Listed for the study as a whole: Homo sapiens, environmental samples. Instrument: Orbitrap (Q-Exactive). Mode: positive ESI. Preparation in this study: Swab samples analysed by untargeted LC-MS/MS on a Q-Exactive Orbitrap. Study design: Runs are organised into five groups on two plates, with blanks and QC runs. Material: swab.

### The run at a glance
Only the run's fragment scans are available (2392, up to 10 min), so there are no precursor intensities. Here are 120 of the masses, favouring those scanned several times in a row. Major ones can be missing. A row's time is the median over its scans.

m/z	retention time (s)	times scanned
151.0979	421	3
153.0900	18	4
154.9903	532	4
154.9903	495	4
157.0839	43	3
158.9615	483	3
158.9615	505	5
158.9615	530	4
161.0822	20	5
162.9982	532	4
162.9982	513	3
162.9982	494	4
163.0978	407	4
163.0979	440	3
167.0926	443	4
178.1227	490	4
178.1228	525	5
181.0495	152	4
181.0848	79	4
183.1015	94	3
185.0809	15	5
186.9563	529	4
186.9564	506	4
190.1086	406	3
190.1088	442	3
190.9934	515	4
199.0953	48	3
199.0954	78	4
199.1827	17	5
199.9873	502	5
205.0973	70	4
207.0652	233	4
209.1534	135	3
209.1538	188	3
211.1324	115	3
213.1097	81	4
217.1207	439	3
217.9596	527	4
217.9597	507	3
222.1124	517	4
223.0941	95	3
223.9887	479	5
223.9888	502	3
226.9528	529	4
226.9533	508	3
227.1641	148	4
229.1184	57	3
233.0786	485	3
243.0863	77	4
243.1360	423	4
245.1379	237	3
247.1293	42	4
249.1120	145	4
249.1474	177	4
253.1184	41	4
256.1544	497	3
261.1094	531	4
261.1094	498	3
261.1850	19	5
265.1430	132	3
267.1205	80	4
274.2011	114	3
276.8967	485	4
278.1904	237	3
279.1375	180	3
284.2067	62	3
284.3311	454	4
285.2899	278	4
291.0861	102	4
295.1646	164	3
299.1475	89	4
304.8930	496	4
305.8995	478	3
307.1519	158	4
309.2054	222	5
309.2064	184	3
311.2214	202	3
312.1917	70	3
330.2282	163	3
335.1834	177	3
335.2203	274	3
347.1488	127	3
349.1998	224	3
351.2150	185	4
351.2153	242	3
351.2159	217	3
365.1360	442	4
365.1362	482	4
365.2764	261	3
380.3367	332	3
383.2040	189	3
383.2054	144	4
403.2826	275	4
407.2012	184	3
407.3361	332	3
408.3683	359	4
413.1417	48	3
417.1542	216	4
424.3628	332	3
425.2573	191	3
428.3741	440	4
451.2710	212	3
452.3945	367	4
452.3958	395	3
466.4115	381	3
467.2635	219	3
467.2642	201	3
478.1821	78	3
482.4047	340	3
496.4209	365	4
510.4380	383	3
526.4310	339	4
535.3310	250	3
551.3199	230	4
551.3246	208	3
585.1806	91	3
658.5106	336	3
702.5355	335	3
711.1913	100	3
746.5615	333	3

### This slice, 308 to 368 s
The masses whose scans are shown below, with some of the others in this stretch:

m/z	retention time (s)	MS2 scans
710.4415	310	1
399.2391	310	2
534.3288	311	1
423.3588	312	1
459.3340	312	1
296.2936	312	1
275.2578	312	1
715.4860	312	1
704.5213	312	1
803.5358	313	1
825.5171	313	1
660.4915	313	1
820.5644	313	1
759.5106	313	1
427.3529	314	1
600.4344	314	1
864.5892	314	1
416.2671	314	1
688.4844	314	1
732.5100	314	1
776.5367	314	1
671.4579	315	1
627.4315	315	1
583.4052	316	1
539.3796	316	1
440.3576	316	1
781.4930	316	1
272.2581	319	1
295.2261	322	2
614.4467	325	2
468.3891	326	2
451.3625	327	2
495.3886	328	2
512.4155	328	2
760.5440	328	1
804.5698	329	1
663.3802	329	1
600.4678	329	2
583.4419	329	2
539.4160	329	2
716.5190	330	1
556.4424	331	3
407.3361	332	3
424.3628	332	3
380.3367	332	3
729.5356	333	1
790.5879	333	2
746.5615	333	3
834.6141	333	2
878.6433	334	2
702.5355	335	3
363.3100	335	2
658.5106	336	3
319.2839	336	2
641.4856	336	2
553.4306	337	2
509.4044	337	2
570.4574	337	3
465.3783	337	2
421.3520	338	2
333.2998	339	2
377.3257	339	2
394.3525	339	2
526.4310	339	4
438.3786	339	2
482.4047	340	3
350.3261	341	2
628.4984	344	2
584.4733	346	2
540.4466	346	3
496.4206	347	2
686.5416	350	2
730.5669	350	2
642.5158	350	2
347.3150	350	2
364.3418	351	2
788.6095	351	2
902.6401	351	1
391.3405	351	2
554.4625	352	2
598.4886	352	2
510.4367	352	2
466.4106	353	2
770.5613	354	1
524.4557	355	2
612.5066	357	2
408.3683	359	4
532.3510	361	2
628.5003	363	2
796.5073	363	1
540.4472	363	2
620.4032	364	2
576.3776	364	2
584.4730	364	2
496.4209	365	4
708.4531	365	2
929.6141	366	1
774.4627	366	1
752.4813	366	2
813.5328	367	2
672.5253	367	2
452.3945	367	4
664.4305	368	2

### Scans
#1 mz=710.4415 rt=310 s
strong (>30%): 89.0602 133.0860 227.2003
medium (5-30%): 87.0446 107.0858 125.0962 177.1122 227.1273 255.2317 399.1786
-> Low-mass fragments fit 133.0860 C6H13O3+, 125.0962 C8H13O+, 107.0858 C8H11+, 89.0602 C4H9O2+, 87.0446 C4H7O2+. Commonly read as 133.0860 (polyethylene glycol unit), 89.0602 (polyethylene glycol unit), though other structures fit.

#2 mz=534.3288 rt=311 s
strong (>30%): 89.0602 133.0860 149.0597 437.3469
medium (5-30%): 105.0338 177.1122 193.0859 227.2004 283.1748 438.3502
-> Low-mass fragments fit 133.0860 C6H13O3+, 89.0602 C4H9O2+. Commonly read as 133.0860 (polyethylene glycol unit), 89.0602 (polyethylene glycol unit), though other structures fit.

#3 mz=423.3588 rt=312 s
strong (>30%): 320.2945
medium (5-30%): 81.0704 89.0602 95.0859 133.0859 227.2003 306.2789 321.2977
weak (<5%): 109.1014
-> Best ion formula, uncertain: C25H47N2O3+. This scan alone may not settle the call. Confidence 0.72.
Peak assignments:
320.2945 C21H38NO+ (C4H9NO2 lost)
306.2789 C20H36NO+ (C5H11NO2 lost)
227.2003 C14H27O2+ (C11H20N2O lost)
109.1014 C8H13+
95.0859 C7H11+
81.0704 C6H9+

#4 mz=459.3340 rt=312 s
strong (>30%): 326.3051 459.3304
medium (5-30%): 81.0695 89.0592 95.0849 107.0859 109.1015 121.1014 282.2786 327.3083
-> Best ion formula, uncertain: C25H47O7+. This scan alone may not settle the call.

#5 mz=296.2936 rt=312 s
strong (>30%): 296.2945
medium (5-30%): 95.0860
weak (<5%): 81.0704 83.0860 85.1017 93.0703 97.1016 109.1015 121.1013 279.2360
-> Best ion formula, uncertain: C19H38NO+. This scan alone may not settle the call. Confidence 0.70.
Peak assignments:
296.2945 precursor
121.1013 C9H13+
109.1015 C8H13+ (C11H25NO lost)
97.1016 C7H13+ (C12H25NO lost)
95.0860 C7H11+
93.0703 C7H9+
85.1017 C6H13+
83.0860 C6H11+
81.0704 C6H9+

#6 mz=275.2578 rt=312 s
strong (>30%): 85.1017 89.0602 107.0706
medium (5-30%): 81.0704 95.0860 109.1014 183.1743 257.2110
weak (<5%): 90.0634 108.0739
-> [M+H]+ of C16H34O3; probably 2-(2-dodecoxyethoxy)ethanol, CCCCCCCCCCCCOCCOCCO or a near isomer. Confidence 0.73. Class: Organooxygen compounds.
Peak assignments:
109.1014 C8H13+
107.0706 C4H11O3+ (C12H24 lost)
95.0860 C7H11+
85.1017 C6H13+ (C10H22O3 lost)
81.0704 C6H9+

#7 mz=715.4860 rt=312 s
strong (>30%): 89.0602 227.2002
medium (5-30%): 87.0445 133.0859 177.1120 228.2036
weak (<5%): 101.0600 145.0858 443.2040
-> Low-mass fragments fit 133.0859 C6H13O3+, 89.0602 C4H9O2+, 87.0445 C4H7O2+. Commonly read as 133.0859 (polyethylene glycol unit), 89.0602 (polyethylene glycol unit), though other structures fit.

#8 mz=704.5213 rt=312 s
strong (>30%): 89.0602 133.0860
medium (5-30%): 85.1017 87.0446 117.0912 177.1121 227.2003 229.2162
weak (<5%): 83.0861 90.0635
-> Candidate ion formulas, none certain: C38H75NO8P+, score 0.82. If right, neutral C38H74NO8P, [M+H]+. Assuming C38H75NO8P+: assigned product ions: 229.2162 C14H29O2+, 227.2003 C14H27O2+, 117.0912 C6H13O2+, 87.0446 C4H7O2+, 85.1017 C6H13+, 83.0861 C6H11+.

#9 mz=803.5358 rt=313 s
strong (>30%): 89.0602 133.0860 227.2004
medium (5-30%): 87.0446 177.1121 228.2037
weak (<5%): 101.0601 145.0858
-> Low-mass fragments fit 133.0860 C6H13O3+, 89.0602 C4H9O2+, 87.0446 C4H7O2+. Commonly read as 133.0860 (polyethylene glycol unit), 89.0602 (polyethylene glycol unit), though other structures fit.

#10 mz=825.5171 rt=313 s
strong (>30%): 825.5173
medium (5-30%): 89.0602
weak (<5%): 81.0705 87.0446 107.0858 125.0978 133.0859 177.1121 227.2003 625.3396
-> Low-mass fragments fit 133.0859 C6H13O3+, 107.0858 C8H11+, 89.0602 C4H9O2+, 87.0446 C4H7O2+, 81.0705 C6H9+. Commonly read as 133.0859 (polyethylene glycol unit), 89.0602 (polyethylene glycol unit), though other structures fit.

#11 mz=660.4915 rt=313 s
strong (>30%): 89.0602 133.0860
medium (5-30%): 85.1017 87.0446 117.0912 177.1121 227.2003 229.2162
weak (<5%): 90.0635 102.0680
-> [M+NH4]+ of C32H66O12; a weak lead is CCCCCCCCCCOCCOCCOCCOCCOCCOCCOCCOCCOCCOCCOCCO or something close to it. Confidence 0.57. Class: Organooxygen compounds.
Peak assignments:
229.2162 C14H29O2+
227.2003 C14H27O2+
177.1121 C8H17O4+
133.0860 C6H13O3+
117.0912 C6H13O2+
89.0602 C4H9O2+
87.0446 C4H7O2+
85.1017 C6H13+

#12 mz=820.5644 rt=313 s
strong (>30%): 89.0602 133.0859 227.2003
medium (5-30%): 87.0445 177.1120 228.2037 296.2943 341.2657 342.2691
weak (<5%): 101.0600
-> Low-mass fragments fit 133.0859 C6H13O3+, 89.0602 C4H9O2+, 87.0445 C4H7O2+. Commonly read as 133.0859 (polyethylene glycol unit), 89.0602 (polyethylene glycol unit), though other structures fit.

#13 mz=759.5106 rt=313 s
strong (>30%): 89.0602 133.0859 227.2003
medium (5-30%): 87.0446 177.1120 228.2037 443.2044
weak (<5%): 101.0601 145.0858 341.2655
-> Low-mass fragments fit 133.0859 C6H13O3+, 89.0602 C4H9O2+, 87.0446 C4H7O2+. Commonly read as 133.0859 (polyethylene glycol unit), 89.0602 (polyethylene glycol unit), though other structures fit. Candidate ion formulas, none certain: C37H75O15+, score 0.38.

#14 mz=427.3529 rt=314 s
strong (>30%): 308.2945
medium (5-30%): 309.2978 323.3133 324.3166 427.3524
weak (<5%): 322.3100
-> [M+H]+ of C24H46N2O4; a weak lead is CCCCCCCCC=CCCCCCCCC(=O)NCCN(CCO)CC(=O)O or something close to it. Confidence 0.68. Class: Carboxylic acids and derivatives.
Peak assignments:
427.3524 precursor
322.3100 C21H40NO+ (C3H7NO3 lost)
308.2945 C20H38NO+ (C4H9NO3 lost)

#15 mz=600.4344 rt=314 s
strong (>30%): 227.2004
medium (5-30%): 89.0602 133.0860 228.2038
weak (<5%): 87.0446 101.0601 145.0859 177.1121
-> Likely formula C29H58O11 ([M+NH4]+, ion C29H62NO11+). Confidence 0.98.
Peak assignments:
227.2004 C14H27O2+
133.0860 C6H13O3+
89.0602 C4H9O2+
Chance of each structure for C29H58O11 [M+NH4]+:
CCCCCCCCCCCC(=O)OCCOCCOCCOCCOCC(O)COCCOCCOCCO (in silico), p=5%
CCCCCCCCCCCC(=O)OCCOCC(O)COCCOCCOCCOCCOCCOCCO (in silico), p=4%
CCCCCCCCCCCC(=O)OCCOCCOCCOCCOCCOCCOCCOCC(O)CO (in silico), p=3%
CCCCCCCCCCCC(=O)OCCOCCOCCOCC(O)COCCOCCOCCOCCO (in silico), p=3%
none of these, p=85%

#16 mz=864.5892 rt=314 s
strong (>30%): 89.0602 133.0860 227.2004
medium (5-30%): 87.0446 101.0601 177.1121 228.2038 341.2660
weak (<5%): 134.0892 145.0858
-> Low-mass fragments fit 133.0860 C6H13O3+, 101.0601 C5H9O2+, 89.0602 C4H9O2+, 87.0446 C4H7O2+. Commonly read as 133.0860 (polyethylene glycol unit), 89.0602 (polyethylene glycol unit), though other structures fit.

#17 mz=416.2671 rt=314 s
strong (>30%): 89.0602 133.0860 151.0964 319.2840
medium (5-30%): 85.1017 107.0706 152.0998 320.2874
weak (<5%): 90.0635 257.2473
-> [M+NH4]+ of C18H38O7S; probably 2-[2-(2-dodecoxyethoxy)ethoxy]ethyl hydrogen sulfate, CCCCCCCCCCCCOCCOCCOCCOS(=O)(=O)O or a near isomer. Confidence 0.70. Class: Organic sulfuric acids and derivatives.
Peak assignments:
319.2840 C18H39O4+ (H3NO3S lost)
151.0964 C6H15O4+
133.0860 C6H13O3+
107.0706 C4H11O3+
89.0602 C4H9O2+
85.1017 C6H13+

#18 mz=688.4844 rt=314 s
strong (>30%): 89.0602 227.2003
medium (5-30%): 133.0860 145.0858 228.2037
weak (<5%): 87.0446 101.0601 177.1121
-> Likely formula C33H66O13 ([M+NH4]+, ion C33H70NO13+). Confidence 0.99.
Peak assignments:
227.2003 C14H27O2+
177.1121 C8H17O4+
145.0858 C7H13O3+
133.0860 C6H13O3+
101.0601 C5H9O2+
89.0602 C4H9O2+
Chance of each structure for C33H66O13 [M+NH4]+:
CCCCCCCCCCCC(=O)OCCOCCOCCOCCOCCOCC(O)COCCOCCOCCOCCO (in silico), p=9%
CCCCCCCCCCCC(=O)OCCOCCOCCOCCOCCOCCOCCOCCOCCOCC(O)CO (in silico), p=5%
none of these, p=86%

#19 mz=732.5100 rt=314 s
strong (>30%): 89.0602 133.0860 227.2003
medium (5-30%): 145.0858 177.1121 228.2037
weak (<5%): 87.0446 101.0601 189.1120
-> Likely formula C35H70O14 ([M+NH4]+, ion C35H74NO14+). Confidence 0.98.
Peak assignments:
227.2003 C14H27O2+
177.1121 C8H17O4+
145.0858 C7H13O3+
133.0860 C6H13O3+
101.0601 C5H9O2+
89.0602 C4H9O2+
87.0446 C4H7O2+
Chance of each structure for C35H70O14 [M+NH4]+:
CCCCCCCCCCCC(=O)OCCOCCOCCOCCOCCOCCOCCOCCOCCOCCOCC(O)CO (in silico), p=6%
CCCCCCCCCCCC(=O)OCCOCCOCCOCCOCCOCCOCC(O)COCCOCCOCCOCCO (in silico), p=5%
CCCCCCCCCCCC(=O)OCCOCC(O)COCCOCCOCCOCCOCCOCCOCCOCCOCCO (in silico), p=4%
none of these, p=85%

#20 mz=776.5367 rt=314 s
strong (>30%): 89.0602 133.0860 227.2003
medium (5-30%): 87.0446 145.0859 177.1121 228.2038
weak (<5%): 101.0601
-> Best ion formula, uncertain: C37H78NO15+. Confidence 0.66.
Peak assignments:
227.2003 C14H27O2+
177.1121 C8H17O4+
145.0859 C7H13O3+
133.0860 C6H13O3+
101.0601 C5H9O2+
89.0602 C4H9O2+
87.0446 C4H7O2+
Chance of each structure for C37H74O15 [M+NH4]+:
CCCCCCCCCCCC(=O)OCCOCCOCCOCCOCC(O)COCCOCCOCCOCCOCCOCCOCCO (in silico), p=5%
CCCCCCCCCCCC(=O)OCCOCCOCCOCCOCCOCCOCCOCC(O)COCCOCCOCCOCCO (in silico), p=3%
CCCCCCCCCCCC(=O)OCCOCCOCCOCCOCCOCCOCCOCCOCCOCCOCCOCC(O)CO (in silico), p=3%
none of these, p=89%

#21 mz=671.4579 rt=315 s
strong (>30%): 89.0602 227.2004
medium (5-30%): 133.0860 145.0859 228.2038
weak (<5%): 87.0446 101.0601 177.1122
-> Comes out with scan 18, and together they fit one molecule, C33H66O13, as [M+NH4]+ there and [M+H]+ here. That would make the ion C33H67O13+.
Peak assignments:
227.2004 C14H27O2+
177.1122 C8H17O4+
145.0859 C7H13O3+
133.0860 C6H13O3+
101.0601 C5H9O2+
89.0602 C4H9O2+

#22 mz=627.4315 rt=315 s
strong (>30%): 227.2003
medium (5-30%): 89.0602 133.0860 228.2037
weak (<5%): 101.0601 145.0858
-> Composition C31H63O12+; not identified further. Another ion of the same compound would help confirm this. Confidence 0.95.
Peak assignments:
227.2003 C14H27O2+
145.0858 C7H13O3+
133.0860 C6H13O3+
101.0601 C5H9O2+
89.0602 C4H9O2+

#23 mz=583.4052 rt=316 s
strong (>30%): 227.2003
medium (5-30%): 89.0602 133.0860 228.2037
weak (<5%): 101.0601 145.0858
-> Best ion formula, uncertain: C29H59O11+. Confidence 0.83.
Peak assignments:
227.2003 C14H27O2+
133.0860 C6H13O3+
89.0602 C4H9O2+

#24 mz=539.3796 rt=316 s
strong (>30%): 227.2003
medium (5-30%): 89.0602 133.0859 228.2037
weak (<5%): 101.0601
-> Best ion formula, uncertain: C27H55O10+. Confidence 0.77. Class: Glycerolipids.
Peak assignments:
227.2003 C14H27O2+
133.0859 C6H13O3+
89.0602 C4H9O2+

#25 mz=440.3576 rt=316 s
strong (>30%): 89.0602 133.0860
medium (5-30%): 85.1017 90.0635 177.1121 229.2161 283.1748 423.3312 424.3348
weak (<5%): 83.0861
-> [M+NH4]+ of C22H46O7; a weak lead is CCCCCCCCCCOCCOCCOCCOCCOCCOCCO or something close to it. Confidence 0.51. Class: Organooxygen compounds.
Peak assignments:
423.3312 C22H47O7+ (NH3 lost)
283.1748 C12H27O7+ (C10H23N lost)
229.2161 C14H29O2+
177.1121 C8H17O4+
133.0860 C6H13O3+
89.0602 C4H9O2+
85.1017 C6H13+
83.0861 C6H11+
Chance of each structure for C22H46O7 [M+NH4]+:
CCCCCCCCCCOCCOCCOCCOCCOCCOCCO, p=40%
CC(C)CCCCCCCOCCOCCOCCOCCOCCOCCO, p=6%
none of these, p=54%

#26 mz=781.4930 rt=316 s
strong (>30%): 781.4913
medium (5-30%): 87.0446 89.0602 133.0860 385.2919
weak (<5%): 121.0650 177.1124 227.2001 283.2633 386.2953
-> Low-mass fragments fit 133.0860 C6H13O3+, 121.0650 C8H9O+, 89.0602 C4H9O2+, 87.0446 C4H7O2+. Commonly read as 133.0860 (polyethylene glycol unit), 89.0602 (polyethylene glycol unit), though other structures fit.

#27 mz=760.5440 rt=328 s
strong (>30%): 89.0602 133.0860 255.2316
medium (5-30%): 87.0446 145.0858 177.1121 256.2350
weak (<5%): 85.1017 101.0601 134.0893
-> Low-mass fragments fit 133.0860 C6H13O3+, 89.0602 C4H9O2+, 87.0446 C4H7O2+. Commonly read as 133.0860 (polyethylene glycol unit), 89.0602 (polyethylene glycol unit), though other structures fit.

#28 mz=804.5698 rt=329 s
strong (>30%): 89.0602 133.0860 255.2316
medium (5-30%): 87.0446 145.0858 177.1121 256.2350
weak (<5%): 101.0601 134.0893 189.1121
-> Best ion formula, uncertain: C39H82NO15+. This scan alone may not settle the call. Confidence 0.54.
Peak assignments:
255.2316 C16H31O2+
177.1121 C8H17O4+
145.0858 C7H13O3+
133.0860 C6H13O3+
101.0601 C5H9O2+
89.0602 C4H9O2+
87.0446 C4H7O2+
Chance of each structure for C39H78O15 [M+NH4]+:
CCCCCCCCCCCCCOCCOCCOCCOCCOCCOCCOCCOCCOCCOCCOCCOCCOCC(=O)O, p=20%
none of these, p=80%

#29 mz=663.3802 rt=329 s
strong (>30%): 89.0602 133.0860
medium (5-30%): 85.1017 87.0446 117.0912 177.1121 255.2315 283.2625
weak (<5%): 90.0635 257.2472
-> Candidate ion formulas, none certain: C29H59O16+, score 0.52. If right, neutral C29H58O16, [M+H]+. Assuming C29H59O16+: fragment formulas: 283.2625 C18H35O2+, 257.2472 C16H33O2+, 255.2315 C16H31O2+, 177.1121 C8H17O4+, 133.0860 C6H13O3+, 117.0912 C6H13O2+, 89.0602 C4H9O2+, 87.0446 C4H7O2+, 85.1017 C6H13+.

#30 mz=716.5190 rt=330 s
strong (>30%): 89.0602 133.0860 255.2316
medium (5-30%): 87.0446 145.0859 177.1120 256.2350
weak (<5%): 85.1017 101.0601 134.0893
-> Likely formula C35H70O13 ([M+NH4]+, ion C35H74NO13+). Confidence 0.90.
Peak assignments:
255.2316 C16H31O2+
177.1120 C8H17O4+
145.0859 C7H13O3+
133.0860 C6H13O3+
101.0601 C5H9O2+
89.0602 C4H9O2+
87.0446 C4H7O2+
85.1017 C6H13+

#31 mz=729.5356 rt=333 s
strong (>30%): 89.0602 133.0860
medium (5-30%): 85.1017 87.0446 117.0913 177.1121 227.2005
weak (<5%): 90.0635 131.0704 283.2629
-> Composition C37H77O13+; not identified further. Confidence 0.96. Class: Organooxygen compounds.
Peak assignments:
227.2005 C14H27O2+
177.1121 C8H17O4+
133.0860 C6H13O3+
131.0704 C6H11O3+
117.0913 C6H13O2+
89.0602 C4H9O2+
87.0446 C4H7O2+
85.1017 C6H13+

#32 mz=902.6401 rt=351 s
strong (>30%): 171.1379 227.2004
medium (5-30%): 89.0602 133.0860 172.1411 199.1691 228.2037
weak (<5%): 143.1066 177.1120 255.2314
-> Low-mass fragments fit 133.0860 C6H13O3+, 89.0602 C4H9O2+. Commonly read as 133.0860 (polyethylene glycol unit), 89.0602 (polyethylene glycol unit), though other structures fit.

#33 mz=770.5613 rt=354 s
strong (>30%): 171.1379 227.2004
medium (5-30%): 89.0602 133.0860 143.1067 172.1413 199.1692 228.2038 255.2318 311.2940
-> Likely formula C39H76O13 ([M+NH4]+, ion C39H80NO13+). Confidence 0.98.
Peak assignments:
311.2940 C20H39O2+
255.2318 C16H31O2+
227.2004 C14H27O2+
199.1692 C12H23O2+
171.1379 C10H19O2+
143.1067 C8H15O2+
133.0860 C6H13O3+
89.0602 C4H9O2+
Chance of each structure for C39H76O13 [M+NH4]+:
CCCCCCCCCCCC(=O)OCCOCCOCCOCCOCCOCCOCCOCCOCCOCCOC(=O)CCCCCC, p=14%
CCCCCCCCCCC(=O)OCCOCCOCCOCCOCCOCCOCCOCCOCCOCCOC(=O)CCCCCCC (in silico), p=6%
none of these, p=80%

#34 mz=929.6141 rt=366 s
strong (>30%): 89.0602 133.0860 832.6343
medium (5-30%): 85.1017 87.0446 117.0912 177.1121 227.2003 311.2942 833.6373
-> Low-mass fragments fit 133.0860 C6H13O3+, 117.0912 C6H13O2+, 89.0602 C4H9O2+, 87.0446 C4H7O2+, 85.1017 C6H13+. Commonly read as 133.0860 (polyethylene glycol unit), 89.0602 (polyethylene glycol unit), though other structures fit.

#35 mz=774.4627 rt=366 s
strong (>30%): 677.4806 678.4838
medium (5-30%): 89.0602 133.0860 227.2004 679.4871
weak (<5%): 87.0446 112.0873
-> Low-mass fragments fit 133.0860 C6H13O3+, 89.0602 C4H9O2+.

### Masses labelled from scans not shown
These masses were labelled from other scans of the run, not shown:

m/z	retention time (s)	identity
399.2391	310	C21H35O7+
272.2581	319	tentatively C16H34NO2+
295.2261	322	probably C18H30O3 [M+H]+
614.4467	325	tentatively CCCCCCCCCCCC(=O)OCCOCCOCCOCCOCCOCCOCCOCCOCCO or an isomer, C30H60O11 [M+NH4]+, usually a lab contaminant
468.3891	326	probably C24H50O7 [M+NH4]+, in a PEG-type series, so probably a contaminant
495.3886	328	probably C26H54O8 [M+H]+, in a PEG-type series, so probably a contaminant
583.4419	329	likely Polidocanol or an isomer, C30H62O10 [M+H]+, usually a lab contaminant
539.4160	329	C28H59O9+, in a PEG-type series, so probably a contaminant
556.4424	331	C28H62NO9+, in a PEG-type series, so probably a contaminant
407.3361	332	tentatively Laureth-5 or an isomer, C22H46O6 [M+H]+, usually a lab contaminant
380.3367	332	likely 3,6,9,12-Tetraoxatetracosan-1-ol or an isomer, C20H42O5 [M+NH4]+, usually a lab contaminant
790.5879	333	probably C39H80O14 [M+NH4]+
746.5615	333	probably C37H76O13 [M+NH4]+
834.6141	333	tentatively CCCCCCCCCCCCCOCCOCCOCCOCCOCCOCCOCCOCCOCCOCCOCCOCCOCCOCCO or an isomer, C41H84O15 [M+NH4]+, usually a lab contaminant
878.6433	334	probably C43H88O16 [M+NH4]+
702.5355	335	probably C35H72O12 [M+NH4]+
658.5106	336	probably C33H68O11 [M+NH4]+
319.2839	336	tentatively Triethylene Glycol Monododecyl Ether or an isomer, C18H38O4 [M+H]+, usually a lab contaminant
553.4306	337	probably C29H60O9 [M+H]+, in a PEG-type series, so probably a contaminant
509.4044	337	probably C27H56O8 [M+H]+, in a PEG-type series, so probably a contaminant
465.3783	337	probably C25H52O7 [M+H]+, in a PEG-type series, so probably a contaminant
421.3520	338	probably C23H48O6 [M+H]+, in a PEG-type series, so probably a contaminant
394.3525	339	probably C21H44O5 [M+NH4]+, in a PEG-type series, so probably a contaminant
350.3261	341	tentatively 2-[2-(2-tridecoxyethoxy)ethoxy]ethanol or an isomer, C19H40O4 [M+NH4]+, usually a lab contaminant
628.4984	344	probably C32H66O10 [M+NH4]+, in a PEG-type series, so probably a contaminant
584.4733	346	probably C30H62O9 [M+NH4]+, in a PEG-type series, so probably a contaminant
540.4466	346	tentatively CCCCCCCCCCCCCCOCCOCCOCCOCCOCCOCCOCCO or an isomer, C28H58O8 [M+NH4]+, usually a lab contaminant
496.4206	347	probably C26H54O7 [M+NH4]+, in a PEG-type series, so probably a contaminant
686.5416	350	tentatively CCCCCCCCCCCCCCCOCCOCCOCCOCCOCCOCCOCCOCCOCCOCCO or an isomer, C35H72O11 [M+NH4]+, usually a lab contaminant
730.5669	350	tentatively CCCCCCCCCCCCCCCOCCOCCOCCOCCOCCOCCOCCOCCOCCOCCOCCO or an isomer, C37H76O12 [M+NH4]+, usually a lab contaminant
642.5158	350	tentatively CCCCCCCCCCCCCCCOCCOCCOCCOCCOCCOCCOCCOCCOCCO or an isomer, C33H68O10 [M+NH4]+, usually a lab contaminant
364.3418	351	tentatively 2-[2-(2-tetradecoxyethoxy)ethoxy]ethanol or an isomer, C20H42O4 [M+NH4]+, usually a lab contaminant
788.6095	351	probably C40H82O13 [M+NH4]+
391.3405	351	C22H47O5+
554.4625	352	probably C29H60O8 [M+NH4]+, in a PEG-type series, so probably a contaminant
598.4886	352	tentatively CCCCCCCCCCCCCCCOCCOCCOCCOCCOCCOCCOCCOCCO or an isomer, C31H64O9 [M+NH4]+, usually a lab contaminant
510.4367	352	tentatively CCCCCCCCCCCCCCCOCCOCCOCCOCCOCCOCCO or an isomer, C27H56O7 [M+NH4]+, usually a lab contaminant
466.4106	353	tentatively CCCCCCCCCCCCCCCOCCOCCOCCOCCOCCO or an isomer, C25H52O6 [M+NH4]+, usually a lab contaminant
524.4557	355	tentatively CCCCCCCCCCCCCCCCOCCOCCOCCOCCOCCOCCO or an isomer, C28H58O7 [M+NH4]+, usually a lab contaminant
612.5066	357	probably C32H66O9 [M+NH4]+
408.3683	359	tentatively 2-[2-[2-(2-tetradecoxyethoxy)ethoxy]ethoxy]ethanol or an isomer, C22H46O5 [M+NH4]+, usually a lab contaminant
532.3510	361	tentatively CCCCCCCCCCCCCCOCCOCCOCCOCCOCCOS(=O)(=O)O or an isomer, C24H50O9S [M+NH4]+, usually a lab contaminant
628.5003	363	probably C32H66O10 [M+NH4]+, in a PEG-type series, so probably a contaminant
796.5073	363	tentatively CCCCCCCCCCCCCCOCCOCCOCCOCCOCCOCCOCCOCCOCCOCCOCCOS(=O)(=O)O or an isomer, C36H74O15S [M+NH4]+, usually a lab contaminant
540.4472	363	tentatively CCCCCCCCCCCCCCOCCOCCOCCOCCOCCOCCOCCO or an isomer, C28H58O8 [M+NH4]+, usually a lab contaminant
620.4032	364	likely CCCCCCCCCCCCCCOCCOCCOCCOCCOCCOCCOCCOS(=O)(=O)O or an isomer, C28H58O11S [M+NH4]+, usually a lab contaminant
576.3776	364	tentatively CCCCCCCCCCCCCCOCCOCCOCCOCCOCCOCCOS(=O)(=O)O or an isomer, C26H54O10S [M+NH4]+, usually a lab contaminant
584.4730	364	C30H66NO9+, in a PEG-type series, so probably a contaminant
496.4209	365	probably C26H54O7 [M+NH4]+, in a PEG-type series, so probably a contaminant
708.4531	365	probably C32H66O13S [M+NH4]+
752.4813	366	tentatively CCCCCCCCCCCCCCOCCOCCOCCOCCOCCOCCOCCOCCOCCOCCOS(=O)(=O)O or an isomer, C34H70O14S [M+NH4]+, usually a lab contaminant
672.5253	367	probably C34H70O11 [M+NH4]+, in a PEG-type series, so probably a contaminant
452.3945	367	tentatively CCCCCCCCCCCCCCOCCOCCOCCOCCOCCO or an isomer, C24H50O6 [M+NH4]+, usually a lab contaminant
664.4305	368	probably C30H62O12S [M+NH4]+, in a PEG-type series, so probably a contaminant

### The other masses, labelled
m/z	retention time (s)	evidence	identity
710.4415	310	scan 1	unknown
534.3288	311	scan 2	unknown
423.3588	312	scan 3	tentatively C25H47N2O3+
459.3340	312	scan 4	tentatively C25H47O7+
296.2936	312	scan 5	tentatively C19H38NO+
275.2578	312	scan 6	likely 2-(2-dodecoxyethoxy)ethanol or an isomer, C16H34O3 [M+H]+, usually a lab contaminant
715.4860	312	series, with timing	probably [M+H]+ of the molecule that gives 732.5100 (C35H70O14)
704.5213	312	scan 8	unknown
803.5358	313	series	likely a PEG-type polymer or detergent, one of a series 44.026 Da apart in neutral mass
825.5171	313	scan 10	unknown
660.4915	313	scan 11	tentatively CCCCCCCCCCOCCOCCOCCOCCOCCOCCOCCOCCOCCOCCOCCO or an isomer, C32H66O12 [M+NH4]+, usually a lab contaminant
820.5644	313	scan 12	unknown
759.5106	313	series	likely a PEG-type polymer or detergent, one of a series 44.026 Da apart in neutral mass
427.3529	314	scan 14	tentatively CCCCCCCCC=CCCCCCCCC(=O)NCCN(CCO)CC(=O)O or an isomer, C24H46N2O4 [M+H]+, usually a lab contaminant
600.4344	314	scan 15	probably C29H58O11 [M+NH4]+
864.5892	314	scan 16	unknown
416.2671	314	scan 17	likely 2-[2-(2-dodecoxyethoxy)ethoxy]ethyl hydrogen sulfate or an isomer, C18H38O7S [M+NH4]+, usually a lab contaminant
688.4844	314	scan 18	probably C33H66O13 [M+NH4]+
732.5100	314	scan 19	probably C35H70O14 [M+NH4]+
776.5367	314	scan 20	tentatively C37H78NO15+
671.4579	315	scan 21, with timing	probably [M+H]+ of the molecule that gives 688.4844 (C33H66O13)
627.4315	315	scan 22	probably C31H63O12+, in a PEG-type series, so probably a contaminant
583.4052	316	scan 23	tentatively C29H59O11+, in a PEG-type series, so probably a contaminant
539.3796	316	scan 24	tentatively C27H55O10+, in a PEG-type series, so probably a contaminant
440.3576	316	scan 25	tentatively CCCCCCCCCCOCCOCCOCCOCCOCCOCCO or an isomer, C22H46O7 [M+NH4]+, usually a lab contaminant
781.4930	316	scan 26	unknown
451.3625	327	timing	probably [M+H]+ of the molecule that gives 468.3891 (C24H50O7), in a PEG-type series, so probably a contaminant
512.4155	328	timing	probably [M+NH4]+ of the molecule that gives 495.3886 (C26H54O8), in a PEG-type series, so probably a contaminant
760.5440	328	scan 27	unknown
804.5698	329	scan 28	tentatively C39H82NO15+
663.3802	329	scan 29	unknown
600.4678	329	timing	probably [M+NH4]+ of the molecule that gives 583.4419 (likely Polidocanol or an isomer), usually a lab contaminant
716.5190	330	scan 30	probably C35H70O13 [M+NH4]+
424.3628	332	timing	probably [M+NH4]+ of the molecule that gives 407.3361 (tentatively Laureth-5 or an isomer), usually a lab contaminant
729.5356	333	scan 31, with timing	probably [M+H]+ of the molecule that gives 746.5615 (C37H76O13)
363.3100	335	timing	probably [M+H]+ of the molecule that gives 380.3367 (likely 3,6,9,12-Tetraoxatetracosan-1-ol or an isomer), usually a lab contaminant
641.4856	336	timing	probably [M+H]+ of the molecule that gives 658.5106 (C33H68O11)
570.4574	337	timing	probably [M+NH4]+ of the molecule that gives 553.4306 (C29H60O9), in a PEG-type series, so probably a contaminant
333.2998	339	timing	probably [M+H]+ of the molecule that gives 350.3261 (tentatively 2-[2-(2-tridecoxyethoxy)ethoxy]ethanol or an isomer), usually a lab contaminant
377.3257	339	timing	probably [M+H]+ of the molecule that gives 394.3525 (C21H44O5), in a PEG-type series, so probably a contaminant
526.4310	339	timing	probably [M+NH4]+ of the molecule that gives 509.4044 (C27H56O8), in a PEG-type series, so probably a contaminant
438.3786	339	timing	probably [M+NH4]+ of the molecule that gives 421.3520 (C23H48O6), in a PEG-type series, so probably a contaminant
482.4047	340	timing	probably [M+NH4]+ of the molecule that gives 465.3783 (C25H52O7), in a PEG-type series, so probably a contaminant
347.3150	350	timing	probably [M+H]+ of the molecule that gives 364.3418 (tentatively 2-[2-(2-tetradecoxyethoxy)ethoxy]ethanol or an isomer), usually a lab contaminant
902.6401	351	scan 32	unknown
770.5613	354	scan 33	probably C39H76O13 [M+NH4]+
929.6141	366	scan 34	unknown
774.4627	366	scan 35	unknown
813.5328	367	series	likely a PEG-type polymer or detergent, one of a series 44.026 Da apart in neutral mass

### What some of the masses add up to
- At 314 s, 2 masses probably come from one molecule, C33H66O13: 688.4844 [M+NH4]+ and 671.4579 [M+H]+.
- At 314 s, 2 masses probably come from one molecule, C35H70O14: 732.5100 [M+NH4]+ and 715.4860 [M+H]+.
- At 326 s, 2 masses probably come from one molecule, C24H50O7, in a PEG-type series, so probably a contaminant: 468.3891 [M+NH4]+ and 451.3625 [M+H]+.
- At 328 s, 2 masses probably come from one molecule, C26H54O8, in a PEG-type series, so probably a contaminant: 495.3886 [M+H]+ and 512.4155 [M+NH4]+.
- At 329 s, 2 masses probably come from one molecule, likely Polidocanol or an isomer (C30H62O10), usually a lab contaminant: 583.4419 [M+H]+ and 600.4678 [M+NH4]+.
- At 332 s, 2 masses probably come from one molecule, tentatively Laureth-5 or an isomer (C22H46O6), usually a lab contaminant: 407.3361 [M+H]+ and 424.3628 [M+NH4]+.
- At 332 s, 2 masses probably come from one molecule, likely 3,6,9,12-Tetraoxatetracosan-1-ol or an isomer (C20H42O5), usually a lab contaminant: 380.3367 [M+NH4]+ and 363.3100 [M+H]+.
- At 333 s, 2 masses probably come from one molecule, C37H76O13: 746.5615 [M+NH4]+ and 729.5356 [M+H]+.
- At 336 s, 2 masses probably come from one molecule, C33H68O11: 658.5106 [M+NH4]+ and 641.4856 [M+H]+.
- At 337 s, 2 masses probably come from one molecule, C29H60O9, in a PEG-type series, so probably a contaminant: 553.4306 [M+H]+ and 570.4574 [M+NH4]+.
- At 337 s, 2 masses probably come from one molecule, C27H56O8, in a PEG-type series, so probably a contaminant: 509.4044 [M+H]+ and 526.4310 [M+NH4]+.
- At 337 s, 2 masses probably come from one molecule, C25H52O7, in a PEG-type series, so probably a contaminant: 465.3783 [M+H]+ and 482.4047 [M+NH4]+.
- At 338 s, 2 masses probably come from one molecule, C23H48O6, in a PEG-type series, so probably a contaminant: 421.3520 [M+H]+ and 438.3786 [M+NH4]+.
- At 339 s, 2 masses probably come from one molecule, C21H44O5, in a PEG-type series, so probably a contaminant: 394.3525 [M+NH4]+ and 377.3257 [M+H]+.
- At 341 s, 2 masses probably come from one molecule, tentatively 2-[2-(2-tridecoxyethoxy)ethoxy]ethanol or an isomer (C19H40O4), usually a lab contaminant: 350.3261 [M+NH4]+ and 333.2998 [M+H]+.
- At 351 s, 2 masses probably come from one molecule, tentatively 2-[2-(2-tetradecoxyethoxy)ethoxy]ethanol or an isomer (C20H42O4), usually a lab contaminant: 364.3418 [M+NH4]+ and 347.3150 [M+H]+.